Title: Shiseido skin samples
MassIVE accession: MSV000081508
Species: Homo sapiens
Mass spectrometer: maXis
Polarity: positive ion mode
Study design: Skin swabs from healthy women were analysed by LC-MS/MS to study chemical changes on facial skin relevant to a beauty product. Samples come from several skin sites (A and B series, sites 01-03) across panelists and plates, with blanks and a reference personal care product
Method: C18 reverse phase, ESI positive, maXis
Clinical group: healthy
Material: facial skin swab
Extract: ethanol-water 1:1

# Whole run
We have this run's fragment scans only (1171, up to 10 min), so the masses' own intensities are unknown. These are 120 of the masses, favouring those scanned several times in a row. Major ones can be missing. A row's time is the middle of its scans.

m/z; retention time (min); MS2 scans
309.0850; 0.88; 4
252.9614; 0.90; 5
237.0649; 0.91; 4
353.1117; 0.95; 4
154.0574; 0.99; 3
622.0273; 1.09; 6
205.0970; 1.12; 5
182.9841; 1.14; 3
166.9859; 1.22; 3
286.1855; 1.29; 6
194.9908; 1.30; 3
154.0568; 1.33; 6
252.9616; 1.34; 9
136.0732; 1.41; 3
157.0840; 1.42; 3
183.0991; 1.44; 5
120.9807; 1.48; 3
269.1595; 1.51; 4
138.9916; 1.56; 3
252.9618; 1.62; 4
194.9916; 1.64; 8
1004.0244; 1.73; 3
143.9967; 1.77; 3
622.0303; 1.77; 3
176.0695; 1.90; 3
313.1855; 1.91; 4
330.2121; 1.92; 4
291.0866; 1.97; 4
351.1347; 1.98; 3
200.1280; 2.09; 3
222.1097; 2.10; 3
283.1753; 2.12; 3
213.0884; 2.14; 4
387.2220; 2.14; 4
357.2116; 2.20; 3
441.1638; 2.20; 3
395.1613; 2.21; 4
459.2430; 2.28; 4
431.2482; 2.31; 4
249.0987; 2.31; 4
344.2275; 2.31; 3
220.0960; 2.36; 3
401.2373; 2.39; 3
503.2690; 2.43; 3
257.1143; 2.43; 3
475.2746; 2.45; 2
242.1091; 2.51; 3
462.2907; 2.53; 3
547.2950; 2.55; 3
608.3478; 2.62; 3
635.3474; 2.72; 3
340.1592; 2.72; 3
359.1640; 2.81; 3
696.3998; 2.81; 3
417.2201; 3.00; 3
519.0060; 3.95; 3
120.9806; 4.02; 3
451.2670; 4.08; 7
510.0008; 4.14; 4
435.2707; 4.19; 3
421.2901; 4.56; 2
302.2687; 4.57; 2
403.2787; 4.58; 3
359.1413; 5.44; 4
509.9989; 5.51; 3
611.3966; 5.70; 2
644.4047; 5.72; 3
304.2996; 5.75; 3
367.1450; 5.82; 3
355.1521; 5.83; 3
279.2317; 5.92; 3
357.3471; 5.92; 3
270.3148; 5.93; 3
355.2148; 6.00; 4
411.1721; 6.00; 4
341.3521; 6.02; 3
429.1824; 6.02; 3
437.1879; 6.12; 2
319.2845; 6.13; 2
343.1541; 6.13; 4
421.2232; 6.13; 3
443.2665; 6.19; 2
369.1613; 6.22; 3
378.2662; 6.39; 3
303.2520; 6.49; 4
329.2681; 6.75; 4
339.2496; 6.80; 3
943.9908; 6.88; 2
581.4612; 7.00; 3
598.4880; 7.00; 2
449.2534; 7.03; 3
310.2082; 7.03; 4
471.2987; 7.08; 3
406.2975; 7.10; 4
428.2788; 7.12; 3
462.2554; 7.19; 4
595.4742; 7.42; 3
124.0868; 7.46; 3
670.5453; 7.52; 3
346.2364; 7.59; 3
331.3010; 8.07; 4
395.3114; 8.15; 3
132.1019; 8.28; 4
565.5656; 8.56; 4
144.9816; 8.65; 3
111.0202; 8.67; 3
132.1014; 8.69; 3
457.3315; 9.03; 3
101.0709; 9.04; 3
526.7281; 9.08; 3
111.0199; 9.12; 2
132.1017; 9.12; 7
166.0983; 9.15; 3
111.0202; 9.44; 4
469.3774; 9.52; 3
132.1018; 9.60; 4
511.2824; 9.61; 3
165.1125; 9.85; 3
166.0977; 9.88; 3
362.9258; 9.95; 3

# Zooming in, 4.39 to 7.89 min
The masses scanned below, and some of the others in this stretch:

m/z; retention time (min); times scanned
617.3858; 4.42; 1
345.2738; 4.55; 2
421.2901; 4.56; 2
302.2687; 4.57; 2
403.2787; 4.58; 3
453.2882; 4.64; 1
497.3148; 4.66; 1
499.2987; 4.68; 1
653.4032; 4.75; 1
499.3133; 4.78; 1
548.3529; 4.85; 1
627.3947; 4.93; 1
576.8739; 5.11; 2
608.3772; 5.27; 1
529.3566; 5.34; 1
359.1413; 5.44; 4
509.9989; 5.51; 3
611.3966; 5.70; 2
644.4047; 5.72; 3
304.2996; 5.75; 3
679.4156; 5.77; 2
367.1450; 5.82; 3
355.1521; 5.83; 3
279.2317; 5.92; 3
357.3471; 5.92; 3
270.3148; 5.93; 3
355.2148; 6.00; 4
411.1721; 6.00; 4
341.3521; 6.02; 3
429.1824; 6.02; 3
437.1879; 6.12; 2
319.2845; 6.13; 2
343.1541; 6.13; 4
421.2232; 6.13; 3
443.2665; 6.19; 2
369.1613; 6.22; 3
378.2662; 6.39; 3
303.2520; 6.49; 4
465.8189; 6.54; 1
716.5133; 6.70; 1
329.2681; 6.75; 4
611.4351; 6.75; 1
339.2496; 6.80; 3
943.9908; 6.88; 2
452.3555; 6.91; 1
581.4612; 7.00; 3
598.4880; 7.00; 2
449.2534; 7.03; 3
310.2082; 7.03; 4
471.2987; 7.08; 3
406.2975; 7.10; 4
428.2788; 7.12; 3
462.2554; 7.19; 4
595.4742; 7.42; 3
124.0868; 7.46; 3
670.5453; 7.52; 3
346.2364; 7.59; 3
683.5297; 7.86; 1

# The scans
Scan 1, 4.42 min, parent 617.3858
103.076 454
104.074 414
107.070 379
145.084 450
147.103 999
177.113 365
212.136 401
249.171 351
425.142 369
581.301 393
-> Low-mass fragments fit 107.070 C4H11O3+. Formula: undetermined. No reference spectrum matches.

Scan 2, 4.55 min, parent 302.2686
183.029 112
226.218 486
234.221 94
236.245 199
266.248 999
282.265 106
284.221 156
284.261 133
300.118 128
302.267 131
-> Best ion formula, uncertain: C17H36NO3+. Estimated probability 0.67.
Peaks:
302.267: C17H36NO3+ precursor
284.261: C17H34NO2+ loss of H2O
266.248: C17H32NO+ loss of 2 H2O
234.221: C16H28N+
226.218: C14H28NO+ loss of C3H8O2

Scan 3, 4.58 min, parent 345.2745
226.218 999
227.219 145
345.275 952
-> Likely formula C18H36N2O4 ([M+H]+, ion C18H37N2O4+). A better scan would help confirm this. Estimated probability 0.78.
Peaks:
345.275: C18H37N2O4+ precursor
226.218: C14H28NO+
Structure candidates for C18H36N2O4 [M+H]+, most likely first:
CCCCCCCCCCCC(=O)NCCN(CCO)CC(=O)O 36%
other 64%

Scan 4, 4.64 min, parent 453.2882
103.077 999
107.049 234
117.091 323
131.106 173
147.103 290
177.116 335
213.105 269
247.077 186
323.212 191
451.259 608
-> Low-mass fragments fit 103.077 C5H11O2+. Formula: undetermined. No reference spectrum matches.

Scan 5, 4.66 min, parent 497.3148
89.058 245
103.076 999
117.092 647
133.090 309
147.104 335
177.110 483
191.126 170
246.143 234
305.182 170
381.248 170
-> Low-mass fragments fit 89.058 C4H9O2+. Often a marker: 89.058 (polyethylene glycol unit); isomers are possible. Formula: undetermined. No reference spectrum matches.

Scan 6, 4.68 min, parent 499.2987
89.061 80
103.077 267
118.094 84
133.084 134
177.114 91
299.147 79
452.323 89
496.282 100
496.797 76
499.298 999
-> Low-mass fragments fit 103.077 C5H11O2+, 89.061 C4H9O2+. Often a marker: 89.061 (polyethylene glycol unit); isomers are possible. Formula: undetermined. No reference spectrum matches.

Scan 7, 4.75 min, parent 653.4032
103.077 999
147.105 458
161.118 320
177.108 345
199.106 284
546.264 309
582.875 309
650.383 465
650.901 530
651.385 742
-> Low-mass fragments fit 103.077 C5H11O2+. Formula: undetermined. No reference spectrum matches.

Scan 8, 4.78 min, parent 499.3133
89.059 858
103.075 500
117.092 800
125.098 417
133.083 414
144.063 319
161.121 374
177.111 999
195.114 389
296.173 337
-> Low-mass fragments fit 89.059 C4H9O2+. Often a marker: 89.059 (polyethylene glycol unit); isomers are possible. Formula: undetermined. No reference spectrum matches.

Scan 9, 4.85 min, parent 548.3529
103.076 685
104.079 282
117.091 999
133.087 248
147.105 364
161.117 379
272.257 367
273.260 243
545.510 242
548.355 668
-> Formula: undetermined. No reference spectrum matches.

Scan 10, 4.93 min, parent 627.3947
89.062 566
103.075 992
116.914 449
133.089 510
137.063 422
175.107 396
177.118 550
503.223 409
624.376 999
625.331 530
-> Low-mass fragments fit 89.062 C4H9O2+. Often a marker: 89.062 (polyethylene glycol unit); isomers are possible. Formula: undetermined. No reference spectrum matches.

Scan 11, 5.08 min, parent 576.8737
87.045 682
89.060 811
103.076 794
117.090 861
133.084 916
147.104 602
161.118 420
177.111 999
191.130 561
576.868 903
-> Low-mass fragments fit 89.060 C4H9O2+, 87.045 C4H7O2+. Often a marker: 89.060 (polyethylene glycol unit); isomers are possible. Formula: undetermined. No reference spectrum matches.

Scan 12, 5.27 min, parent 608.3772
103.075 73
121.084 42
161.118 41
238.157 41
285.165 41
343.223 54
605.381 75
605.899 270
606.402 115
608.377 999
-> Low-mass fragments fit 121.084 C5H13O3+. Formula: undetermined. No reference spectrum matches.

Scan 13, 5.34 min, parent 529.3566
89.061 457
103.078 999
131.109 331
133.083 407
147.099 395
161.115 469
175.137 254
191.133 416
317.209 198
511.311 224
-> Low-mass fragments fit 89.061 C4H9O2+. Often a marker: 89.061 (polyethylene glycol unit); isomers are possible. Formula: undetermined. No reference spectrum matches.

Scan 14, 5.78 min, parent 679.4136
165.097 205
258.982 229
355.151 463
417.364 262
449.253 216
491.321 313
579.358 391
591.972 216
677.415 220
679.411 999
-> Best ion formula, uncertain: C30H63O16+. This spectrum alone may not be enough to confirm it.

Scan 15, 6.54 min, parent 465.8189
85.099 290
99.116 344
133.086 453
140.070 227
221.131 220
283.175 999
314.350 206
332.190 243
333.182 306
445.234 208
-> Low-mass fragments fit 99.116 C7H15+, 85.099 C6H13+. Formula: undetermined. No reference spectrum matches.

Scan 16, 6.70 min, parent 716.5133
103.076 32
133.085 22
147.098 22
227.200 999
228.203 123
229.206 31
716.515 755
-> [M+NH4]+ of C35H70O13; a weak lead is CCCCCCCCCCCC(=O)OCCOCCOCCOCCOCCOCCOCCOCCOCCOCCOCCOC or something close to it. Estimated probability 0.61.
Peaks:
716.515: C35H74NO13+ precursor
227.200: C14H27O2+

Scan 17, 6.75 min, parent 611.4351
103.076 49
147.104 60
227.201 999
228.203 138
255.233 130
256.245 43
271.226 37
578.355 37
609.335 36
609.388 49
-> Best ion formula, uncertain: C31H63O11+. Estimated probability 0.59.
Peaks:
255.233: C16H31O2+
227.201: C14H27O2+
147.104: C7H15O3+
103.076: C5H11O2+
Structure candidates for C31H62O11 [M+H]+, most likely first:
CCCCCCCCCCCC(=O)OCCOCCOCCOCCOCCOCCOCCOCCOCCOC 38%
other 62%

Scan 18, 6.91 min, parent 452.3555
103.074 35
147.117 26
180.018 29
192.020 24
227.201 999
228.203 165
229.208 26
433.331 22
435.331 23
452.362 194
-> Likely CCCCCCCCCCCC(=O)OCCOCCOCCOCCOCCOC or a close isomer (C23H46O7, [M+NH4]+). Estimated probability 0.70. Likely class: Fatty Acyls.
Peaks:
452.362: C23H50NO7+ precursor
227.201: C14H27O2+

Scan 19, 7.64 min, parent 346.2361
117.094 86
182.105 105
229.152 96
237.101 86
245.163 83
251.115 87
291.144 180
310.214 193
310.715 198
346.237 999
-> Losses from the precursor: 2 H2O to 310.214. Formula: undetermined. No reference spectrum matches.

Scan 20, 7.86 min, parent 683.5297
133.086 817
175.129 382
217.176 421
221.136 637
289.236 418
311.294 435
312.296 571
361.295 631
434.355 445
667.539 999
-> Best ion formula, uncertain: C36H75O11+. A better scan would help confirm this. Much of the strong signal is not assigned to this ion.

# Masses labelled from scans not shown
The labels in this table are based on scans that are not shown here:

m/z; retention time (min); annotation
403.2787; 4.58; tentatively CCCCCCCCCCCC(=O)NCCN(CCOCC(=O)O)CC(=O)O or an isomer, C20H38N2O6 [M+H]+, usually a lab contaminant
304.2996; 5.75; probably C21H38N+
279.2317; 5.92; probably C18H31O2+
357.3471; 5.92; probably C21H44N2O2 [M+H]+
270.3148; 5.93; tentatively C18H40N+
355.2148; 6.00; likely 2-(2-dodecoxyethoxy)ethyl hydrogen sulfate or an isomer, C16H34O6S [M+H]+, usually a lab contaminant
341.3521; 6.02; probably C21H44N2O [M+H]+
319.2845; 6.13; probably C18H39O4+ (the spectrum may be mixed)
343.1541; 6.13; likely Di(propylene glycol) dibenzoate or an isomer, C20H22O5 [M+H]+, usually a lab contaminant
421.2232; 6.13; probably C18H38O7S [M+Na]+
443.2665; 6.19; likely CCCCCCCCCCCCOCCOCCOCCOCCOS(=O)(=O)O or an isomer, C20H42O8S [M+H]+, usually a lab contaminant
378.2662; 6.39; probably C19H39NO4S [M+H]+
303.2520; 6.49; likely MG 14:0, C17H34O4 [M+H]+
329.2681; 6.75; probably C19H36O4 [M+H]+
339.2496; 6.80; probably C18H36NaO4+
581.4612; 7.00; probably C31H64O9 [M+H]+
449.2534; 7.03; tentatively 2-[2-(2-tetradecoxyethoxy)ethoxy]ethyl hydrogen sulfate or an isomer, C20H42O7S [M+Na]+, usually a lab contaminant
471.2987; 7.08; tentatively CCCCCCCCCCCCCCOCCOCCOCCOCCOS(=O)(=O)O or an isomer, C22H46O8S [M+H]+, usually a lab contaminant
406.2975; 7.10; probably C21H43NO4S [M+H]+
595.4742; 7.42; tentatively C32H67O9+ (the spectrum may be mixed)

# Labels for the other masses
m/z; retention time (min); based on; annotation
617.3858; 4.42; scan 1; not assigned
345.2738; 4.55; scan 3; probably C18H36N2O4 [M+H]+
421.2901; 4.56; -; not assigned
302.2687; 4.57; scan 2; tentatively C17H36NO3+
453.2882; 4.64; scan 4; not assigned
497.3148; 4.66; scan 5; not assigned
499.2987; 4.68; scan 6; not assigned
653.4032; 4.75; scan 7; not assigned
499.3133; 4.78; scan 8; not assigned
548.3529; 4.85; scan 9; not assigned
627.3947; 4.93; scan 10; not assigned
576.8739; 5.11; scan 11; not assigned
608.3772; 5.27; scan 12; not assigned
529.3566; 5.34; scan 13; not assigned
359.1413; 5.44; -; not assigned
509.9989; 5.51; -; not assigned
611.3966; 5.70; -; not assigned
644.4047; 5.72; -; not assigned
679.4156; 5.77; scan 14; tentatively C30H63O16+
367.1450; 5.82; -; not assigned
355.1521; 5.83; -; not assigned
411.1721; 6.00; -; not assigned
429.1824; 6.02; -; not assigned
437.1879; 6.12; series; likely an ethoxylated polymer, one of a series 44.026 Da apart in neutral mass
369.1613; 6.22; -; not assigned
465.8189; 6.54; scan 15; not assigned
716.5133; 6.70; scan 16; tentatively CCCCCCCCCCCC(=O)OCCOCCOCCOCCOCCOCCOCCOCCOCCOCCOCCOC or an isomer, C35H70O13 [M+NH4]+, usually a lab contaminant
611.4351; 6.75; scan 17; tentatively C31H63O11+
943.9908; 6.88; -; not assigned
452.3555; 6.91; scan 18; likely CCCCCCCCCCCC(=O)OCCOCCOCCOCCOCCOC or an isomer, C23H46O7 [M+NH4]+, usually a lab contaminant
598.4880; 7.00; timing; probably [M+NH4]+ of the molecule that gives 581.4612 (C31H64O9)
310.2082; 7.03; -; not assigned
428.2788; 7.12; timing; probably [M+Na]+ of the molecule that gives 406.2975 (C21H43NO4S)
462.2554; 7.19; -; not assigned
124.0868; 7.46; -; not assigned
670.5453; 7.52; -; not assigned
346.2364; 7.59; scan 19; not assigned
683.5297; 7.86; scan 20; tentatively C36H75O11+ (the spectrum may be mixed)

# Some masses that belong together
- At 7.00 min, 2 masses probably come from one molecule, C31H64O9: 581.4612 [M+H]+ and 598.4880 [M+NH4]+.
- At 7.10 min, 2 masses probably come from one molecule, C21H43NO4S: 406.2975 [M+H]+ and 428.2788 [M+Na]+.